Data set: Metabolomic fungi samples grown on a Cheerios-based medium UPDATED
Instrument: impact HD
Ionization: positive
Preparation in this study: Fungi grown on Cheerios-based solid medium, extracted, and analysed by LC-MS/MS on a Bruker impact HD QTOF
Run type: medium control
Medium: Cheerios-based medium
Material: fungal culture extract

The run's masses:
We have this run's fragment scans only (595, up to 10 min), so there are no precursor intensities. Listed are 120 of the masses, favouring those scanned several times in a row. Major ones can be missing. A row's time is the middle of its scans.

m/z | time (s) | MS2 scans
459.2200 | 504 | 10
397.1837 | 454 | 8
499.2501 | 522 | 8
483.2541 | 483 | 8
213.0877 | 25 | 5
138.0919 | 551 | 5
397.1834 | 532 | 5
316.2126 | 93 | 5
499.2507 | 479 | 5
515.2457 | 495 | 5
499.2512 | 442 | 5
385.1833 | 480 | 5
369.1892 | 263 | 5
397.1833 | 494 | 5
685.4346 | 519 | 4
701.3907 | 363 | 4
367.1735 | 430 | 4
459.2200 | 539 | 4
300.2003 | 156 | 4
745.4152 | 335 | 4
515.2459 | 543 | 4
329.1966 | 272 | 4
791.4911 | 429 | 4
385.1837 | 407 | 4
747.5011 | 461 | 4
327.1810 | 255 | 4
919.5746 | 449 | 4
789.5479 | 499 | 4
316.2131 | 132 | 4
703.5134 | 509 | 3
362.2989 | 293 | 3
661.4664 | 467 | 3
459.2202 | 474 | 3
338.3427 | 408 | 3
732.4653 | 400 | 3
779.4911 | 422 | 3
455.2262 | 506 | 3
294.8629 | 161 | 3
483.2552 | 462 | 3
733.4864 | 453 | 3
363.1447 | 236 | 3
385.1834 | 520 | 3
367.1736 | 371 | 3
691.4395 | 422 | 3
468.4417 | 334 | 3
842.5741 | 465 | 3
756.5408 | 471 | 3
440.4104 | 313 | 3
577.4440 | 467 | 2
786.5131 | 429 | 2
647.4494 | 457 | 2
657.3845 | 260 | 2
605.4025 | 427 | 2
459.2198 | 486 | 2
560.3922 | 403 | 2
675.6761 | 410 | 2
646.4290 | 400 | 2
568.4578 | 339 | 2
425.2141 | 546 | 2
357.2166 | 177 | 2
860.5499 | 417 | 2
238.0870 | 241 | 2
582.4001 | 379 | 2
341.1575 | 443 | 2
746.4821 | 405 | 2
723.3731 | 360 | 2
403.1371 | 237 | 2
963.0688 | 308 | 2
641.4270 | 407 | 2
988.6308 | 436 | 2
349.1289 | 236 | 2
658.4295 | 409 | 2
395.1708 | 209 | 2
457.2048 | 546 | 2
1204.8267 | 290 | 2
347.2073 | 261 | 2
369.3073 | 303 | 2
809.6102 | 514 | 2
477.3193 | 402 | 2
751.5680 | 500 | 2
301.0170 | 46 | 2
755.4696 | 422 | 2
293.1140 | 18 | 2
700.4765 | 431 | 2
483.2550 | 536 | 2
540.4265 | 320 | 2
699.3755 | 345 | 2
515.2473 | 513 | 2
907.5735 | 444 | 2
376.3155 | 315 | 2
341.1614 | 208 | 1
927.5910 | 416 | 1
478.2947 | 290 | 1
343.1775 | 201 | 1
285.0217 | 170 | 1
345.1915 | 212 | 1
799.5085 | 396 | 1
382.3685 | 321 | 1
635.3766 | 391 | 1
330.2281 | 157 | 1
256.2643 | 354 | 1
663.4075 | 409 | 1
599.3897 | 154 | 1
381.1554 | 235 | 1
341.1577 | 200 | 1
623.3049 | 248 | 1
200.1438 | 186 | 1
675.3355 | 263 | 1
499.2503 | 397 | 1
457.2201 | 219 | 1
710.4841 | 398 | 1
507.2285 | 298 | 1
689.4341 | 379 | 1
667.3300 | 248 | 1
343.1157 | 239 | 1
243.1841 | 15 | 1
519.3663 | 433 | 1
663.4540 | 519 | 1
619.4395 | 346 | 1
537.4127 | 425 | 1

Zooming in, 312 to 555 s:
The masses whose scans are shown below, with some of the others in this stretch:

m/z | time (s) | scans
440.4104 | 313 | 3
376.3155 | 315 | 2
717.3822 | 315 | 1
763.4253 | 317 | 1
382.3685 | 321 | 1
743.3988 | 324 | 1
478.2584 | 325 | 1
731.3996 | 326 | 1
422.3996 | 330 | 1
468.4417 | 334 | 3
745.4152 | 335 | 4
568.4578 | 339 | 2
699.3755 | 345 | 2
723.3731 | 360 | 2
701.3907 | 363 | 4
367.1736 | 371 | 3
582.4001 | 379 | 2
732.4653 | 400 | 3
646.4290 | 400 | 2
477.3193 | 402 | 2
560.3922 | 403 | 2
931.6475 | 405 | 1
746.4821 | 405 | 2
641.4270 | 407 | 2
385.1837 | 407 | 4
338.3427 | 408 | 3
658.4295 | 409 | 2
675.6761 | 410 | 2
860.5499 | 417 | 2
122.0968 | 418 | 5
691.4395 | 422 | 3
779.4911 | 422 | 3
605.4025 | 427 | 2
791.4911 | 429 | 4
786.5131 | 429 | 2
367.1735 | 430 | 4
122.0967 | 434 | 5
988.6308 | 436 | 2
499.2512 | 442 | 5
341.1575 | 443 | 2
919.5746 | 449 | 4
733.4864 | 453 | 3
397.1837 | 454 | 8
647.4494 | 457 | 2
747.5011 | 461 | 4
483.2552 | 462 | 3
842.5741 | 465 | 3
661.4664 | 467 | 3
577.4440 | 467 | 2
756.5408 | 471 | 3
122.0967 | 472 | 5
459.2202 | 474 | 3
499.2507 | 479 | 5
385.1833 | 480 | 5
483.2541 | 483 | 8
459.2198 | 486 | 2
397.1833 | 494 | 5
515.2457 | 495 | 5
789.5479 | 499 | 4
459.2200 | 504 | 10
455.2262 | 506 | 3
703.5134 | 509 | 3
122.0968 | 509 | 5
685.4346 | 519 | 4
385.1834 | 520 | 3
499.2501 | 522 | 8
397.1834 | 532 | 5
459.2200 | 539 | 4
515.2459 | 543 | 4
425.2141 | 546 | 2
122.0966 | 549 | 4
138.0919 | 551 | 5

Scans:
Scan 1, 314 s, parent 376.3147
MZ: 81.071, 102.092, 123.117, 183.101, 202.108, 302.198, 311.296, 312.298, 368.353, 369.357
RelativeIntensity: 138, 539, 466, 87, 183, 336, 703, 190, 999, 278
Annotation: Fragments with one fitting formula: 123.117 C9H15+, 102.092 C5H12NO+, 81.071 C6H9+.

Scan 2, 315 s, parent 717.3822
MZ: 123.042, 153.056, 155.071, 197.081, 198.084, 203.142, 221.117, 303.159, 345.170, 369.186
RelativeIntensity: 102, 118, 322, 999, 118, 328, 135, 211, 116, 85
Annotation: Fragments with one fitting formula: 155.071 C8H11O3+.

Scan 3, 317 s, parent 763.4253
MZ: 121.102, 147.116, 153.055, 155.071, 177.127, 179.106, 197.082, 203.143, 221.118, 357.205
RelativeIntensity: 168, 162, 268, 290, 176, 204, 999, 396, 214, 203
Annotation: Fragments with one fitting formula: 155.071 C8H11O3+, 121.102 C9H13+.

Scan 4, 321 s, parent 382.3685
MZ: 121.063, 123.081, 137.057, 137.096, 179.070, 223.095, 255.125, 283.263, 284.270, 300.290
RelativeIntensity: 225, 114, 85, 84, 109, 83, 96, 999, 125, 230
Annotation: Tentative composition C24H48NO2+. Confidence 0.80.
Peaks: 123.081: C8H11O+; 137.096: C9H13O+; 283.263: C18H35O2+; 300.290: C18H38NO2+

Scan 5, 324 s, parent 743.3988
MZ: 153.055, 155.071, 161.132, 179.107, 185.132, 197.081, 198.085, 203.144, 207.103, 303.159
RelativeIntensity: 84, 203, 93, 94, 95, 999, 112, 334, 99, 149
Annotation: Fragments with one fitting formula: 161.132 C12H17+, 155.071 C8H11O3+, 153.055 C8H9O3+.

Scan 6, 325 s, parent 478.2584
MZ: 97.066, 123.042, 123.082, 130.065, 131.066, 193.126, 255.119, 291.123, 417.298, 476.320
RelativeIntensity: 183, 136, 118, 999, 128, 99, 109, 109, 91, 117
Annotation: Fragments with one fitting formula: 130.065 C9H8N+, 123.082 C8H11O+, 97.066 C6H9O+. Possible markers: 130.065 (indole methylene).

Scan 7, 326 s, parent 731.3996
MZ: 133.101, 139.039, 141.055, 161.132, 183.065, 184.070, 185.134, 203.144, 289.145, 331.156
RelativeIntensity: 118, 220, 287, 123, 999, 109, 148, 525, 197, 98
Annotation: Fragments with one fitting formula: 161.132 C12H17+, 133.101 C10H13+.

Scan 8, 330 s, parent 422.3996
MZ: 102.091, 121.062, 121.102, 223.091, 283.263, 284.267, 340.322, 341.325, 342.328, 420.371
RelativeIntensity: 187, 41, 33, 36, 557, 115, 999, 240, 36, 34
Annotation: Composition C27H52NO2+; not identified further. Confidence 0.96.
Peaks: 102.091: C5H12NO+; 283.263: C18H35O2+; 340.322: C21H42NO2+

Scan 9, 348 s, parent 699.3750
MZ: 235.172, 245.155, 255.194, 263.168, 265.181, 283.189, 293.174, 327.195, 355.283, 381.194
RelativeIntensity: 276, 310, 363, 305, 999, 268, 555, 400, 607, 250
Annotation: Ranked ion formulas (unconfirmed): C38H50F3N4O5+ 0.34; C41H49F2N4O4+ 0.33.

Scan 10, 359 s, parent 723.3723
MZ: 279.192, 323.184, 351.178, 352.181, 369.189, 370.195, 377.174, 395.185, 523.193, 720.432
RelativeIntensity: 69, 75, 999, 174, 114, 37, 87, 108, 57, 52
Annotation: Unknown.

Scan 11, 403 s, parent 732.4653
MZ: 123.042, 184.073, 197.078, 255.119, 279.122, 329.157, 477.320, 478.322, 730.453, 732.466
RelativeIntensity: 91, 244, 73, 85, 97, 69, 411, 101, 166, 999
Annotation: Level 4: C41H67NO8P+.
Peaks: 184.073: C5H15NO4P+; 255.119: C20H15+; 279.122: C15H19O5+; 732.466: C41H67NO8P+ (precursor)

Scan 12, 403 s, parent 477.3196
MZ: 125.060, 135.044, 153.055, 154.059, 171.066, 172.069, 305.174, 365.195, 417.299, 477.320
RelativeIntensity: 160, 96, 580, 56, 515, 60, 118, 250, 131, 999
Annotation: Likely formula C26H46O6 ([M+Na]+, ion C26H46NaO6+). Confidence 0.90.
Peaks: 125.060: C7H9O2+; 135.044: C8H7O2+; 153.055: C8H9O3+; 171.066: C8H11O4+; 305.174: C16H26NaO4+; 365.195: C18H30NaO6+; 417.299: C24H42NaO4+; 477.320: C26H46NaO6+ (precursor)
Structure candidates for C26H46O6 [M+Na]+, most likely first: CCCCC(CC)COC(=O)C1CCC(OC(C)=O)CC1C(=O)OCC(CC)CCCC (in silico), p=0.06; CCCCC(CC)COC(=O)C1CC(OC(C)=O)CC(C(=O)OCC(CC)CCCC)C1 (in silico), p=0.04; something else, p=0.90

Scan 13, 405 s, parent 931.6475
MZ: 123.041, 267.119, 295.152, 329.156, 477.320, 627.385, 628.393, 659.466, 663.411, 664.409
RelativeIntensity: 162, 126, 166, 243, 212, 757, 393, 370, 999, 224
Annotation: Elutes with scan 12, and the two masses fit one molecule, C26H46O6, as [M+Na]+ there and [2M+Na]+ here. That would make the ion C52H92NaO12+.
Peaks: 267.119: C21H15+; 295.152: C14H24NaO5+; 329.156: C23H21O2+; 628.393: C35H57NaO8+•

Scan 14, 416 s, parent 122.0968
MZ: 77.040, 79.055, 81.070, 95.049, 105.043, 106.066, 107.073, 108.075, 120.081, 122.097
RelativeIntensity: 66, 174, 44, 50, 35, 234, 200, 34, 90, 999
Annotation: Likely formula C8H11N ([M+H]+, ion C8H12N+). Confidence 0.89.
Peaks: 79.055: C6H7+; 81.070: C6H9+; 106.066: C7H8N+; 107.073: C7H9N+•; 122.097: C8H12N+ (precursor)
Structure candidates for C8H11N [M+H]+, most likely first: 2,4,6-Trimethylpyridine, Cc1cc(C)nc(C)c1, p=0.21; 3,5-Xylidine, Cc1cc(C)cc(N)c1, p=0.04; 2,3-Xylidine, Cc1cccc(N)c1C, p=0.03; 2,4-Dimethylaniline, Cc1ccc(N)c(C)c1, p=0.03; something else, p=0.69

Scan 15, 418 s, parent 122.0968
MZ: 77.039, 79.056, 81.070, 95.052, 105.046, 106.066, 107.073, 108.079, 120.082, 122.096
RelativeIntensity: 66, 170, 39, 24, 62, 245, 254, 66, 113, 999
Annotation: Likely formula C8H11N ([M+H]+, ion C8H12N+). Confidence 1.00. Likely class: Pyridines and derivatives.
Peaks: 77.039: C6H5+; 81.070: C6H9+; 106.066: C7H8N+; 107.073: C7H9N+•; 122.096: C8H12N+ (precursor)
Structure candidates for C8H11N [M+H]+, most likely first: 2,4,6-Trimethylpyridine, Cc1cc(C)nc(C)c1, p=0.38; 2,3,6-trimethylpyridine, Cc1ccc(C)c(C)n1, p=0.04; something else, p=0.58

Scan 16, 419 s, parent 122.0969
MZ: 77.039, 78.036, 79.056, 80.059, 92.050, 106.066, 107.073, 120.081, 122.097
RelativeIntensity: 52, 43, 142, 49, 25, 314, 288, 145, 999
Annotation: Likely formula C8H11N ([M+H]+, ion C8H12N+). Confidence 0.87.
Peaks: 77.039: C6H5+; 92.050: C6H6N+; 106.066: C7H8N+; 107.073: C7H9N+•; 122.097: C8H12N+ (precursor)
Structure candidates for C8H11N [M+H]+, most likely first: 2,4,6-Trimethylpyridine, Cc1cc(C)nc(C)c1, p=0.21; 3,5-Xylidine, Cc1cc(C)cc(N)c1, p=0.04; 2,3-Xylidine, Cc1cccc(N)c1C, p=0.03; 2,4-Dimethylaniline, Cc1ccc(N)c(C)c1, p=0.03; something else, p=0.69

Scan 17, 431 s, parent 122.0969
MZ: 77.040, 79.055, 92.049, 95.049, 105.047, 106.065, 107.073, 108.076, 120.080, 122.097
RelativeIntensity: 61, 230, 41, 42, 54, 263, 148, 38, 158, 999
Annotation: Likely formula C8H11N ([M+H]+, ion C8H12N+). Confidence 1.00.
Peaks: 77.040: C6H5+; 79.055: C6H7+; 92.049: C6H6N+; 106.065: C7H8N+; 107.073: C7H9N+•; 122.097: C8H12N+ (precursor)
Structure candidates for C8H11N [M+H]+, most likely first: 2,4,6-Trimethylpyridine, Cc1cc(C)nc(C)c1, p=0.38; 2,3,6-trimethylpyridine, Cc1ccc(C)c(C)n1, p=0.04; something else, p=0.58

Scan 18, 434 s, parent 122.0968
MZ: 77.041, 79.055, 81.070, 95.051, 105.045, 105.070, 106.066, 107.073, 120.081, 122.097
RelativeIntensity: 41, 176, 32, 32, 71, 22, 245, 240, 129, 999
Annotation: Likely formula C8H11N ([M+H]+, ion C8H12N+). Confidence 0.89.
Peaks: 79.055: C6H7+; 81.070: C6H9+; 105.070: C8H9+; 106.066: C7H8N+; 107.073: C7H9N+•; 122.097: C8H12N+ (precursor)
Structure candidates for C8H11N [M+H]+, most likely first: 2,4,6-Trimethylpyridine, Cc1cc(C)nc(C)c1, p=0.21; 3,5-Xylidine, Cc1cc(C)cc(N)c1, p=0.04; 2,3-Xylidine, Cc1cccc(N)c1C, p=0.03; 2,4-Dimethylaniline, Cc1ccc(N)c(C)c1, p=0.03; something else, p=0.69

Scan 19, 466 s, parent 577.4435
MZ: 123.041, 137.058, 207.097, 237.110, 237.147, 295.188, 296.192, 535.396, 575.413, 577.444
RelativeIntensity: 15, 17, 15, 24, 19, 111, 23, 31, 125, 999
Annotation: Losses from the precursor: C3H6 to 535.396.

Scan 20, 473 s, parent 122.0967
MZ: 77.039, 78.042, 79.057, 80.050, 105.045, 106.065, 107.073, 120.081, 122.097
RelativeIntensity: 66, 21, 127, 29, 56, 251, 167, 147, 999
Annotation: Composition C8H12N+; not identified further. Confidence 1.00.
Peaks: 77.039: C6H5+; 80.050: C5H6N+; 106.065: C7H8N+; 107.073: C7H9N+•; 122.097: C8H12N+ (precursor)

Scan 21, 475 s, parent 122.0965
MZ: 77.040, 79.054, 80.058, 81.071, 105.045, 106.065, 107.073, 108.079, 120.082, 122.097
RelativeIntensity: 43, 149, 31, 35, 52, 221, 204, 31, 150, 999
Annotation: Likely formula C8H11N ([M+H]+, ion C8H12N+). Confidence 1.00.
Peaks: 79.054: C6H7+; 106.065: C7H8N+; 107.073: C7H9N+•; 122.097: C8H12N+ (precursor)
Structure candidates for C8H11N [M+H]+, most likely first: 2,4,6-Trimethylpyridine, Cc1cc(C)nc(C)c1, p=0.38; 2,3,6-trimethylpyridine, Cc1ccc(C)c(C)n1, p=0.04; something else, p=0.58

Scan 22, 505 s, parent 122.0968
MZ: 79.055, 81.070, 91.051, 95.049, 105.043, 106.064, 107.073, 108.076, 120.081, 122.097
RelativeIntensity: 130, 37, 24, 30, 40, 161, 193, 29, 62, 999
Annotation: Likely formula C8H11N ([M+H]+, ion C8H12N+). Confidence 1.00.
Peaks: 79.055: C6H7+; 81.070: C6H9+; 106.064: C7H8N+; 107.073: C7H9N+•; 122.097: C8H12N+ (precursor)
Structure candidates for C8H11N [M+H]+, most likely first: 2,4,6-Trimethylpyridine, Cc1cc(C)nc(C)c1, p=0.38; 2,3,6-trimethylpyridine, Cc1ccc(C)c(C)n1, p=0.04; something else, p=0.58

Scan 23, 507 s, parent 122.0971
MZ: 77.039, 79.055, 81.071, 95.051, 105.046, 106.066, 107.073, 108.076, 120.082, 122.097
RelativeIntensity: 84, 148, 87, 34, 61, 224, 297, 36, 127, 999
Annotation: Likely formula C8H11N ([M+H]+, ion C8H12N+). Confidence 1.00.
Peaks: 77.039: C6H5+; 79.055: C6H7+; 81.071: C6H9+; 107.073: C7H9N+•; 122.097: C8H12N+ (precursor)
Structure candidates for C8H11N [M+H]+, most likely first: 2,4,6-Trimethylpyridine, Cc1cc(C)nc(C)c1, p=0.38; 2,3,6-trimethylpyridine, Cc1ccc(C)c(C)n1, p=0.04; something else, p=0.58

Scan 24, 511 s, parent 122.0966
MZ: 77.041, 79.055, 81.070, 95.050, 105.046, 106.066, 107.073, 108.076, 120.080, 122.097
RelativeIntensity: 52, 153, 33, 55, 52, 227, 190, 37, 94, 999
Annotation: Likely formula C8H11N ([M+H]+, ion C8H12N+). Confidence 1.00. Likely class: Pyridines and derivatives.
Peaks: 79.055: C6H7+; 81.070: C6H9+; 106.066: C7H8N+; 107.073: C7H9N+•; 122.097: C8H12N+ (precursor)
Structure candidates for C8H11N [M+H]+, most likely first: 2,4,6-Trimethylpyridine, Cc1cc(C)nc(C)c1, p=0.38; 2,3,6-trimethylpyridine, Cc1ccc(C)c(C)n1, p=0.04; something else, p=0.58

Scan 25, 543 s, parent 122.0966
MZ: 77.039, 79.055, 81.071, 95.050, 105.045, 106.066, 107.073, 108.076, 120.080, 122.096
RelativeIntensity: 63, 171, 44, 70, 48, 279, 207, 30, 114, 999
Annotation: Composition C8H12N+; not identified further. Confidence 0.92.
Peaks: 77.039: C6H5+; 79.055: C6H7+; 81.071: C6H9+; 106.066: C7H8N+; 107.073: C7H9N+•; 122.096: C8H12N+ (precursor)

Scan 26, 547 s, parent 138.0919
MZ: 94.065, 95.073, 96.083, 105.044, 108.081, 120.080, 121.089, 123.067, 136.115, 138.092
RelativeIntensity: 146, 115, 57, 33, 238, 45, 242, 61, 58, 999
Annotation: Likely formula C8H11NO ([M+H]+, ion C8H12NO+). Confidence 0.91.
Peaks: 94.065: C6H8N+; 108.081: C7H10N+; 121.089: C8H11N+•; 138.092: C8H12NO+ (precursor)

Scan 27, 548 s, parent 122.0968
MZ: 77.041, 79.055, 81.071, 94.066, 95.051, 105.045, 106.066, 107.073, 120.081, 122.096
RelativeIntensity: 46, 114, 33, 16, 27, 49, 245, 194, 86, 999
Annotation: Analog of 3,5-Dimethylpyridine (Cc1cncc(C)c1); mass difference +14.0157, +CH2. Ion C8H12N+, neutral C8H11N. Suggests one more CH2 (methylated form or homolog). Treat the relationship as a lead only.
Peaks: 79.055: C6H7+; 81.071: C6H9+; 106.066: C7H8N+; 107.073: C7H9N+•; 122.096: C8H12N+ (precursor)

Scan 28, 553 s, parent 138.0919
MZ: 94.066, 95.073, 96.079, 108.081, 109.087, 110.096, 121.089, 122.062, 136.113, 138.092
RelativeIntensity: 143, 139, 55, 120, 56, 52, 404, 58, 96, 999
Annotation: Likely formula C8H11NO ([M+H]+, ion C8H12NO+). Confidence 0.91.
Peaks: 94.066: C6H8N+; 108.081: C7H10N+; 110.096: C7H12N+; 121.089: C8H11N+•; 138.092: C8H12NO+ (precursor)

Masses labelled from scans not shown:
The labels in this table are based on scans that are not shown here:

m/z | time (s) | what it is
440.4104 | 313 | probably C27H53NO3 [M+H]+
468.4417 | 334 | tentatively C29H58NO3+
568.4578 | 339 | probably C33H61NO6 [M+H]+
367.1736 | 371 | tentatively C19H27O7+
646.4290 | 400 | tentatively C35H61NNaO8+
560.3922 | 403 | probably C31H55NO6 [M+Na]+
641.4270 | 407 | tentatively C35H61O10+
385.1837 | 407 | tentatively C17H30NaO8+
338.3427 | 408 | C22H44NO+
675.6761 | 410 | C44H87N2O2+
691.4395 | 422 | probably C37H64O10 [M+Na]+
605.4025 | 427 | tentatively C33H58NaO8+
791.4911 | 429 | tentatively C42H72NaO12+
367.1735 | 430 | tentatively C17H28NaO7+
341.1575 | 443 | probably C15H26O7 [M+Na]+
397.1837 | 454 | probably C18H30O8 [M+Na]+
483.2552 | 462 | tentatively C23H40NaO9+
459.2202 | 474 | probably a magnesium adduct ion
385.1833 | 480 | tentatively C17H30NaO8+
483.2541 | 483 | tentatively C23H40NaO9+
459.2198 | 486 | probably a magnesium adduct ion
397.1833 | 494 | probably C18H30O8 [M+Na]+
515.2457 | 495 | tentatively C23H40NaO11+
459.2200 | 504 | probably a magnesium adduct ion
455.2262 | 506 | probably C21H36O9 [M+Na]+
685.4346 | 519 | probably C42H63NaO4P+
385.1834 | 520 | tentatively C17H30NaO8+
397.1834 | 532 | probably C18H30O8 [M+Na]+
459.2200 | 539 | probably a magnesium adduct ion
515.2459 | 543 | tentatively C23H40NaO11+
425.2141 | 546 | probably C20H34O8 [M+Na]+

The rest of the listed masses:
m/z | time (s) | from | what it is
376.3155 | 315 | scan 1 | no label
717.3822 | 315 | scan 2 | no label
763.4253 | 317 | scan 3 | no label
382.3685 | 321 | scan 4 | tentatively C24H48NO2+
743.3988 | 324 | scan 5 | no label
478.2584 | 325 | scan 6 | no label
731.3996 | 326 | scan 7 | no label
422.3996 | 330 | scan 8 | C27H52NO2+
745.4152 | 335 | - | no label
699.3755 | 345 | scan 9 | no label
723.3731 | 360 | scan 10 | no label
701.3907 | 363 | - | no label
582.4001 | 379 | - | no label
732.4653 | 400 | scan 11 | C41H67NO8P+
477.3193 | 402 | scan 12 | probably C26H46O6 [M+Na]+
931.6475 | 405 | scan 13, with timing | probably [2M+Na]+ of the molecule that gives 477.3193 (C26H46O6)
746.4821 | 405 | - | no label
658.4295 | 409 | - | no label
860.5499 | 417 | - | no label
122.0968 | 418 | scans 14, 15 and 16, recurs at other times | probably C8H11N [M+H]+ (perhaps background, or a peak's tail)
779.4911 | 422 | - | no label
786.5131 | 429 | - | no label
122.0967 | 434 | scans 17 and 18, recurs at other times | probably C8H11N [M+H]+ (perhaps background, or a peak's tail)
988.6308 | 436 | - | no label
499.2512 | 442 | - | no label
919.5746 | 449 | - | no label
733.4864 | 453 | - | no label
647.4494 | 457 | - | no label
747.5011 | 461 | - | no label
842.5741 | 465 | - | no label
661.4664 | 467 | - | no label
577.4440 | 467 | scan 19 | no label
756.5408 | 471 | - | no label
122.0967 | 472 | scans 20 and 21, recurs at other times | probably C8H11N [M+H]+ (perhaps background, or a peak's tail)
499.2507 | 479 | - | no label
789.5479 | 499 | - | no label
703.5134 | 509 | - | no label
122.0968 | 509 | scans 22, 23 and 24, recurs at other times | probably C8H11N [M+H]+ (perhaps background, or a peak's tail)
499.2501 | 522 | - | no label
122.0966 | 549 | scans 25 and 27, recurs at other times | C8H12N+ (perhaps background, or a peak's tail)
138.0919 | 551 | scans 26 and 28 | probably C8H11NO [M+H]+

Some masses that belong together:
- At 402 s, 2 masses probably come from one molecule, C26H46O6: 477.3193 [M+Na]+ and 931.6475 [2M+Na]+.